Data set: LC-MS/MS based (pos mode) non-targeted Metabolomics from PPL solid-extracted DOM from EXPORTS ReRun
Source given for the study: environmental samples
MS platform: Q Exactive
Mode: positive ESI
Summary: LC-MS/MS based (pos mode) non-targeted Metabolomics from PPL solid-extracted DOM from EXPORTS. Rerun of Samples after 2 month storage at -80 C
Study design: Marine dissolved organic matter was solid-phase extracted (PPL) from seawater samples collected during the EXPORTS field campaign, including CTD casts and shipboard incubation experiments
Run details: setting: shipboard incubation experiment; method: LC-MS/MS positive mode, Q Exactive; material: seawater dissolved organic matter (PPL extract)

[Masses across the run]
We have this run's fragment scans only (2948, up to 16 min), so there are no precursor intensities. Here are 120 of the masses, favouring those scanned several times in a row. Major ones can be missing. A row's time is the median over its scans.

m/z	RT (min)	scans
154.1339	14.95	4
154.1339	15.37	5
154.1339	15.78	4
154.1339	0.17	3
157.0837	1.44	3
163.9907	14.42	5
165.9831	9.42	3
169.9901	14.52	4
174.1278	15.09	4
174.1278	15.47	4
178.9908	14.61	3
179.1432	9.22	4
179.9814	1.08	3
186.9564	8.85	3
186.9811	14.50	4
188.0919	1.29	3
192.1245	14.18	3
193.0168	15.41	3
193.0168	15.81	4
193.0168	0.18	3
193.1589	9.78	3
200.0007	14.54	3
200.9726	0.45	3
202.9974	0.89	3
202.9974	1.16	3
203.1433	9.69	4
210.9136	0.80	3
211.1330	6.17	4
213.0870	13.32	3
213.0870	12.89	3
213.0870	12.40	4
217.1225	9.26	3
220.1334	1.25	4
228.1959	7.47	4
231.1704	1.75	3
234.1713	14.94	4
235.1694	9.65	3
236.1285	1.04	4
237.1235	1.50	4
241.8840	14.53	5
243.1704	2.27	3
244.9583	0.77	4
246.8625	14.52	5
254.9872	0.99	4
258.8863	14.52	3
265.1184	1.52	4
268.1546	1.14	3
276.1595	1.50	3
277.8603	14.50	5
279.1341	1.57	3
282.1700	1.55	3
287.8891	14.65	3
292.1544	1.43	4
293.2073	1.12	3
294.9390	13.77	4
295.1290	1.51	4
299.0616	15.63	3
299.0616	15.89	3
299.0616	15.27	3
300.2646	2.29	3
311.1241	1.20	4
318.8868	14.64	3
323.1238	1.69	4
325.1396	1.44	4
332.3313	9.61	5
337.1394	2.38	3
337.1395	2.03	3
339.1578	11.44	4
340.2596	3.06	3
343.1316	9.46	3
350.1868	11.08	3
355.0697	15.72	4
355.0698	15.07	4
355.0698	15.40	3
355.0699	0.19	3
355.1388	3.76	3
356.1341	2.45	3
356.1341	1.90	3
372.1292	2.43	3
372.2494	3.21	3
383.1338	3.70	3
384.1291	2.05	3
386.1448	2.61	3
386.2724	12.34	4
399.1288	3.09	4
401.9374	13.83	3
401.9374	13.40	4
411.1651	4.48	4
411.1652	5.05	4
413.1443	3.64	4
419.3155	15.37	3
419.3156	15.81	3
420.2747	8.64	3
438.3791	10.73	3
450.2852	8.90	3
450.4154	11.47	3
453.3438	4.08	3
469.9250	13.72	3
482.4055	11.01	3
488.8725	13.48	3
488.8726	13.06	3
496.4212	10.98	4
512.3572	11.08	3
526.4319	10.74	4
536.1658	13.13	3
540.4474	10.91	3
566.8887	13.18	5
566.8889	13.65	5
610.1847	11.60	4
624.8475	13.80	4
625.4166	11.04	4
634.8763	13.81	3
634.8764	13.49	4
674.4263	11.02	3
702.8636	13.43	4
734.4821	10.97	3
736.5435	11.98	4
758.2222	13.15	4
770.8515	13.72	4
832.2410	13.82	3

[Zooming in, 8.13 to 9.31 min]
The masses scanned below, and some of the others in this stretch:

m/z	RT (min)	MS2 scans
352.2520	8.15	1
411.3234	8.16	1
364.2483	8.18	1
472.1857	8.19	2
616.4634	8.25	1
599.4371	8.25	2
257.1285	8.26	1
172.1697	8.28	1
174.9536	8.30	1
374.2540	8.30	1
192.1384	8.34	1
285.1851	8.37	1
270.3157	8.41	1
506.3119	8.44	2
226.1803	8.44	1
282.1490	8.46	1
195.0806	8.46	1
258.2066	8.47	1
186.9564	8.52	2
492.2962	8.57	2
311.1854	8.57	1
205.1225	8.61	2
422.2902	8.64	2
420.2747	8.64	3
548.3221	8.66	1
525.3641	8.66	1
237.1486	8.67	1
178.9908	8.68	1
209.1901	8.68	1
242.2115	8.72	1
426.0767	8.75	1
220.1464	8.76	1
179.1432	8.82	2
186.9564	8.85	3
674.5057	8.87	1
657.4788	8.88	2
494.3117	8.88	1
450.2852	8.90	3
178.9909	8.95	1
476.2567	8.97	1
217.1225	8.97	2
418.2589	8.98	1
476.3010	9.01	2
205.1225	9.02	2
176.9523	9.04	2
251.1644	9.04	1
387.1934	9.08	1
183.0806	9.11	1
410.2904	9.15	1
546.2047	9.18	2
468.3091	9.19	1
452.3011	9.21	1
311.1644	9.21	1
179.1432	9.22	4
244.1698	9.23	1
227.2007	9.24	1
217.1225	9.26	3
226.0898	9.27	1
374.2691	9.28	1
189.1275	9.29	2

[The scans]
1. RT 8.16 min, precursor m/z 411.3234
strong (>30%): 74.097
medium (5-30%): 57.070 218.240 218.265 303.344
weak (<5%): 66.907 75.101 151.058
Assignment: By mass alone: 74.097 C4H12N+, 57.070 C4H9+. Formula: undetermined. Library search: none.

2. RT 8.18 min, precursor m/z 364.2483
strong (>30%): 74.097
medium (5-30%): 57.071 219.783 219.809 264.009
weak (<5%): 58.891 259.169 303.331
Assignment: Composition C21H34NO4+; not identified further. (p = 0.98).
Assigned peaks: 57.071: C4H9+; 74.097: C4H12N+

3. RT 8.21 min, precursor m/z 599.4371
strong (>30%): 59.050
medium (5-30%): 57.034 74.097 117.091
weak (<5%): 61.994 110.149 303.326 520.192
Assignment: [M+H]+ of C30H62O11; probably PPG (10), CC(O)COC(C)COC(C)COC(C)COC(C)COC(C)COC(C)COC(C)COC(C)COC(C)CO or a near isomer. (p = 0.85). Class: Organooxygen compounds.
Chance of each structure for C30H62O11 [M+H]+: PPG (10), CC(O)COC(C)COC(C)COC(C)COC(C)COC(C)COC(C)COC(C)COC(C)COC(C)CO, p=45%; CC(O)COC(C)COC(C)COC(C)COC(C)COCC(C)OCC(C)OCC(C)OCC(C)OCC(C)O, p=11%; something else, p=44%
Assigned peaks: 57.034: C3H5O+; 59.050: C3H7O+; 117.091: C6H13O2+

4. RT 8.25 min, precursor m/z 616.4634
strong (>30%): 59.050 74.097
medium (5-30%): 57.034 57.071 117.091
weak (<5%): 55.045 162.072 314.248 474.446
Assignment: Comes out with scan 3, and together they fit one molecule, C30H62O11, as [M+H]+ there and [M+NH4]+ here. So this ion is probably C30H66NO11+.
Assigned peaks: 57.034: C3H5O+; 57.071: C4H9+; 59.050: C3H7O+; 117.091: C6H13O2+

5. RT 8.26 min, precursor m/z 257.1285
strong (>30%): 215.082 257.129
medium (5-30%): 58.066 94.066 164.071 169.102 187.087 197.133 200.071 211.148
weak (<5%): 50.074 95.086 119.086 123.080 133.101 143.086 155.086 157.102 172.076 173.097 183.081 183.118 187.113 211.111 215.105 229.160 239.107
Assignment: Composition C15H17N2O2+; not identified further. (p = 1.00).
Assigned peaks: 58.066: C3H8N+; 94.066: C6H8N+; 95.086: C7H11+; 119.086: C9H11+; 123.080: C8H11O+; 133.101: C10H13+; 143.086: C11H11+; 155.086: C12H11+; 157.102: C12H13+; 164.071: C9H10NO2+; 169.102: C13H13+; 172.076: C11H10NO+; 173.097: C12H13O+; 183.081: C13H11O+; 183.118: C14H15+; 187.087: C11H11N2O+; 187.113: C13H15O+; 200.071: C12H10NO2+; 215.082: C12H11N2O2+; 257.129: C15H17N2O2+ precursor

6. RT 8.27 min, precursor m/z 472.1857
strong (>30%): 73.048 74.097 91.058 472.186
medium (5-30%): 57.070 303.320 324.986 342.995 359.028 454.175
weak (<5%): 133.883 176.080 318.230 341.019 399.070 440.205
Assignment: Likely metal adduct ion. (p = 0.95)

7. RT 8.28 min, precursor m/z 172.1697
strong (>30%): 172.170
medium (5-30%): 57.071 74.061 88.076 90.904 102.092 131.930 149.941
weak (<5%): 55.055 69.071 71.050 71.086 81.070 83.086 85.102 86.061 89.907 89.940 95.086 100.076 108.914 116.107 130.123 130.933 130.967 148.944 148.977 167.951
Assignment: C10H22NO+; most likely C10H21NO as [M+H]+. No structure assigned. (p = 0.99).
Chance of each structure for C10H21NO [M+H]+: Decanamide, CCCCCCCCCC(N)=O, p=49%; something else, p=51%
Assigned peaks: 57.071: C4H9+; 69.071: C5H9+; 71.050: C4H7O+; 71.086: C5H11+; 74.061: C3H8NO+; 85.102: C6H13+; 88.076: C4H10NO+; 102.092: C5H12NO+; 116.107: C6H14NO+; 172.170: C10H22NO+ precursor

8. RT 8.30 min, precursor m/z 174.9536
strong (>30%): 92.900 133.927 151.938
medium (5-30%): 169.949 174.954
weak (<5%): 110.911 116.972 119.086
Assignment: Likely inorganic or metal-containing ion. (p = 0.80)

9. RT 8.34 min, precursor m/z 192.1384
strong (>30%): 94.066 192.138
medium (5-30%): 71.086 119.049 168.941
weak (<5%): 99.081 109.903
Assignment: C12H18NO+; most likely C12H17NO as [M+H]+. No structure assigned. (p = 0.99). Class: Benzene and substituted derivatives.
Chance of each structure for C12H17NO [M+H]+: 3-methyl-N-phenylpentanamide, CCC(C)CC(=O)Nc1ccccc1, p=10%; N-phenylhexanamide, CCCCCC(=O)Nc1ccccc1, p=8%; something else, p=82%
Assigned peaks: 71.086: C5H11+; 94.066: C6H8N+; 99.081: C6H11O+; 119.049: C8H7O+; 192.138: C12H18NO+ precursor

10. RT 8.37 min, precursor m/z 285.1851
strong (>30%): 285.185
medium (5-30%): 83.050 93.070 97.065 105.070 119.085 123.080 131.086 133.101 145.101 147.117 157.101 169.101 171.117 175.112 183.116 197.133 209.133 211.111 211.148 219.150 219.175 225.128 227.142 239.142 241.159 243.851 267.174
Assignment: Composition C19H25O2+; not identified further. (p = 1.00).
Chance of each structure: Androsta-4,6-diene-3,17-dione, CC12CCC3C(C=CC4=CC(=O)CCC43C)C1CCC2=O as [M+H]+, p=25%; 6beta-hydroxyandrost-4-ene-3,17-dione, CC12CCC3C(CC(O)C4=CC(=O)CCC43C)C1CCC2=O as [M+H-H2O]+, p=4%; CC12CCC3C4(C)CCC(=O)C=C4CCC3(O)C1CCC2=O as [M+H-H2O]+, p=3%; something else, p=68%
Assigned peaks: 83.050: C5H7O+; 93.070: C7H9+; 97.065: C6H9O+; 105.070: C8H9+; 119.085: C9H11+; 123.080: C8H11O+; 131.086: C10H11+; 133.101: C10H13+; 145.101: C11H13+; 147.117: C11H15+; 157.101: C12H13+; 171.117: C13H15+; 175.112: C12H15O+; 197.133: C15H17+; 209.133: C16H17+; 211.148: C16H19+; 219.175: C15H23O+; 225.128: C16H17O+; 241.159: C17H21O+; 285.185: C19H25O2+ precursor

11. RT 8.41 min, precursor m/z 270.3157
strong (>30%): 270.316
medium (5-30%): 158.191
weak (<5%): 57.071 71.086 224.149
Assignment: Composition C18H40N+; not identified further. (p = 1.00). Class: Organonitrogen compounds.
Assigned peaks: 57.071: C4H9+; 71.086: C5H11+; 158.191: C10H24N+; 270.316: C18H40N+ precursor

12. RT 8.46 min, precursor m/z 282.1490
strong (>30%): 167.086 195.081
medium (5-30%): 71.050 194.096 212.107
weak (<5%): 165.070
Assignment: C18H20NO2+; most likely C18H19NO2 as [M+H]+. No structure assigned. (p = 0.97).
Chance of each structure for C18H19NO2 [M+H]+: CCCC(=O)NC(C(=O)c1ccccc1)c1ccccc1 (in silico), p=7%; 2-methyl-N-(2-oxo-1,2-diphenylethyl)propanamide, CC(C)C(=O)NC(C(=O)c1ccccc1)c1ccccc1, p=5%; something else, p=88%
Assigned peaks: 71.050: C4H7O+; 167.086: C13H11+; 194.096: C14H12N+; 195.081: C14H11O+; 212.107: C14H14NO+

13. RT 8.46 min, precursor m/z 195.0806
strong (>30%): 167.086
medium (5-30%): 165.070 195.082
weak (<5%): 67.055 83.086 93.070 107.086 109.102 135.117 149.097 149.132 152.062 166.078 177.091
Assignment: Composition C14H11O+; not identified further. (p = 1.00).
Assigned peaks: 165.070: C13H9+; 167.086: C13H11+; 195.082: C14H11O+ precursor

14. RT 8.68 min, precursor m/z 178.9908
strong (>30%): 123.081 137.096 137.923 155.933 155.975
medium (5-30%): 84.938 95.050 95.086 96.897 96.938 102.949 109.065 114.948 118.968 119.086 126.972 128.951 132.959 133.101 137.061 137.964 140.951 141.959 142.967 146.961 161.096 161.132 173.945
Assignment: Likely inorganic or metal-containing ion. (p = 0.80)

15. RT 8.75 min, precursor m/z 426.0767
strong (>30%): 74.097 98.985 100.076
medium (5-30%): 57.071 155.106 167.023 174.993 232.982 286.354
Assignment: Tentative formulas, best first: C12H22NNaO12P+ 0.68. The first would be C12H22NO12P as [M+Na]+. If C12H22NNaO12P+: assigned ions: 232.982 C5H7NaO7P+, 100.076 C5H10NO+, 74.097 C4H12N+, 57.071 C4H9+. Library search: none.

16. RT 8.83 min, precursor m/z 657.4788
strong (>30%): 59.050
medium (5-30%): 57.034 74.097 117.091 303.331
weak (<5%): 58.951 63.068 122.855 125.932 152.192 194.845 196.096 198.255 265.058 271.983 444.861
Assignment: [M+H]+ of C33H68O12, probably PPG (11), CC(O)COC(C)COC(C)COC(C)COC(C)COC(C)COC(C)COC(C)COC(C)COC(C)COC(C)CO. (p = 0.85). Class: Organooxygen compounds. This scan alone may not settle the call.
Chance of each structure for C33H68O12 [M+H]+: PPG (11), CC(O)COC(C)COC(C)COC(C)COC(C)COC(C)COC(C)COC(C)COC(C)COC(C)COC(C)CO, p=85%; something else, p=15%
Assigned peaks: 57.034: C3H5O+; 59.050: C3H7O+; 117.091: C6H13O2+

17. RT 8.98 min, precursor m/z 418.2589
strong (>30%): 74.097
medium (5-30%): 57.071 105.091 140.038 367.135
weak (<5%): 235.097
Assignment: By mass alone: 105.091 C5H13O2+, 74.097 C4H12N+. Formula: undetermined. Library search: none.

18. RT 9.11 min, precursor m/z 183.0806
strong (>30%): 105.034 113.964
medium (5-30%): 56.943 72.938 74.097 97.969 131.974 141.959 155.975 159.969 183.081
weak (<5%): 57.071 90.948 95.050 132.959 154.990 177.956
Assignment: [M+H]+ of C13H10O, probably Benzophenone, O=C(c1ccccc1)c1ccccc1. This scan alone may not settle the call. (p = 0.88).
Chance of each structure for C13H10O [M+H]+: Benzophenone, O=C(c1ccccc1)c1ccccc1, p=88%; something else, p=12%
Assigned peaks: 105.034: C7H5O+ benzoyl; 183.081: C13H11O+ precursor

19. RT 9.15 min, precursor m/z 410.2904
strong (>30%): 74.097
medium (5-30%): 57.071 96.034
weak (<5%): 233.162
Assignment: Ion formula probably C23H40NO5+. (p = 0.89).
Assigned peaks: 57.071: C4H9+; 74.097: C4H12N+

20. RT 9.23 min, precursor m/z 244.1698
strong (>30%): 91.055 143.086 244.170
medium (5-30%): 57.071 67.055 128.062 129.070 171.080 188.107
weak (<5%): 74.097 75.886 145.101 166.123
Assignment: Tentatively Isobutylphendienamide, CC(C)CNC(=O)C=CC=CCc1ccccc1 (C16H21NO, [M+H]+). (p = 0.63).
Chance of each structure for C16H21NO [M+H]+: Isobutylphendienamide, CC(C)CNC(=O)C=CC=CCc1ccccc1, p=63%; something else, p=37%
Assigned peaks: 57.071: C4H9+; 67.055: C5H7+; 74.097: C4H12N+; 91.055: C7H7+; 128.062: C10H8+•; 129.070: C10H9+; 143.086: C11H11+; 145.101: C11H13+; 166.123: C10H16NO+; 171.080: C12H11O+; 188.107: C12H14NO+; 244.170: C16H22NO+ precursor

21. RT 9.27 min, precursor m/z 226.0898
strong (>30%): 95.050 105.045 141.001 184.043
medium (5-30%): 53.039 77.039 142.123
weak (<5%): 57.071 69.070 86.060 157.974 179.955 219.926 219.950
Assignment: C11H16NO2S+; most likely C11H15NO2S as [M+H]+. No structure assigned. (p = 0.89).
Chance of each structure for C11H15NO2S [M+H]+: N-pent-4-en-2-ylbenzenesulfonamide, C=CCC(C)NS(=O)(=O)c1ccccc1, p=19%; something else, p=81%
Assigned peaks: 53.039: C4H5+; 77.039: C6H5+; 95.050: C6H7O+; 141.001: C6H5O2S+; 184.043: C8H10NO2S+

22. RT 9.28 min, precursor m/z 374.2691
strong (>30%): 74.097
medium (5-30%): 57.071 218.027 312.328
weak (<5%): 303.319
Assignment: C23H36NO3+; most likely C23H35NO3 as [M+H]+. No structure assigned. (p = 0.70).
Chance of each structure for C23H35NO3 [M+H]+: CC(C)CNC(=O)CCCCCCCCCC=Cc1ccc2c(c1)OCO2 (in silico), p=6%; CC(C)CNC(=O)C1CCC2C3CCC4OC(=O)C=CC4(C)C3CCC12C, p=6%; CC(C)CNC(=O)C1CC2C3CCC4OC(=O)C=CC4(C)C3CCC2(C)C1, p=5%; something else, p=83%
Assigned peaks: 57.071: C4H9+; 74.097: C4H12N+

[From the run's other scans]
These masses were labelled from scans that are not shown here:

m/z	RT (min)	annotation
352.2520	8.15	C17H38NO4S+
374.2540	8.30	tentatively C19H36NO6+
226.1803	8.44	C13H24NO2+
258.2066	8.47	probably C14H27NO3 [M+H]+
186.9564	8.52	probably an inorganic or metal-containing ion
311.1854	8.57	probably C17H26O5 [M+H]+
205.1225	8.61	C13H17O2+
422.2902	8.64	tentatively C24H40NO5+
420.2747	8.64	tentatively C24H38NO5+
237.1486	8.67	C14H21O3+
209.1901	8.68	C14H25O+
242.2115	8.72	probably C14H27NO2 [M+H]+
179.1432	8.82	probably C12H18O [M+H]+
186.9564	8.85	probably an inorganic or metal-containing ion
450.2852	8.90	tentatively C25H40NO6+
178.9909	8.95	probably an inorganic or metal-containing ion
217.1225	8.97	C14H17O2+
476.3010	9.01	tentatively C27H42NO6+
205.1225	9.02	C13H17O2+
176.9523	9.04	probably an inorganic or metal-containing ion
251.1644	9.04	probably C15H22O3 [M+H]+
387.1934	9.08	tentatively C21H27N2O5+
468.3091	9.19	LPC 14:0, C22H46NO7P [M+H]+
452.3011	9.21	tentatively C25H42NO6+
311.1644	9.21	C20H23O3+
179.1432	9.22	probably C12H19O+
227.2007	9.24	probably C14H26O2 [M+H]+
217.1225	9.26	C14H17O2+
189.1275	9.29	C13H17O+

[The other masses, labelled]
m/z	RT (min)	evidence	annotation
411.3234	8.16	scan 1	unknown
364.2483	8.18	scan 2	C21H34NO4+
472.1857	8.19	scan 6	probably a metal adduct ion
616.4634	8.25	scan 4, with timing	probably [M+NH4]+ of the molecule that gives 599.4371 (likely PPG (10) or an isomer), usually a lab contaminant
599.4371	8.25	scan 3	likely PPG (10) or an isomer, C30H62O11 [M+H]+, usually a lab contaminant
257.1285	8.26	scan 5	C15H17N2O2+
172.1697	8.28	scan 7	probably C10H21NO [M+H]+
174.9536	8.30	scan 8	probably an inorganic or metal-containing ion
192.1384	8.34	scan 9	probably C12H17NO [M+H]+
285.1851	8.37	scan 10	C19H25O2+
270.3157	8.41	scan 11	C18H40N+
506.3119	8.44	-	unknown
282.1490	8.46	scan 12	probably C18H19NO2 [M+H]+
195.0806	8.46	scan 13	C14H11O+
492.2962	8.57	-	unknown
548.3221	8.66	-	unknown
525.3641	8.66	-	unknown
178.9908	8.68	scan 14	probably an inorganic or metal-containing ion
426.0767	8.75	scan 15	unknown
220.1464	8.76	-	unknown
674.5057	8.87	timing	probably [M+NH4]+ of the molecule that gives 657.4788 (likely PPG (11)), usually a lab contaminant
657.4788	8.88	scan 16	likely PPG (11), C33H68O12 [M+H]+, usually a lab contaminant
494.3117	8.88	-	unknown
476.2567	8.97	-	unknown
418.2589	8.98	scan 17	unknown
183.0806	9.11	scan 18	likely Benzophenone, C13H10O [M+H]+, usually a lab contaminant
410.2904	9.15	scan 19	tentatively C23H40NO5+
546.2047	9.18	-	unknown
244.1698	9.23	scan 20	tentatively Isobutylphendienamide, C16H21NO [M+H]+
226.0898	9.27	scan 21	probably C11H15NO2S [M+H]+
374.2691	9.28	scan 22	probably C23H35NO3 [M+H]+

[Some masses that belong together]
- At 8.25 min, 2 masses probably come from one molecule, likely PPG (10) or an isomer (C30H62O11), usually a lab contaminant: 599.4371 [M+H]+ and 616.4634 [M+NH4]+.
- At 8.88 min, 2 masses probably come from one molecule, likely PPG (11) (C33H68O12), usually a lab contaminant: 657.4788 [M+H]+ and 674.5057 [M+NH4]+.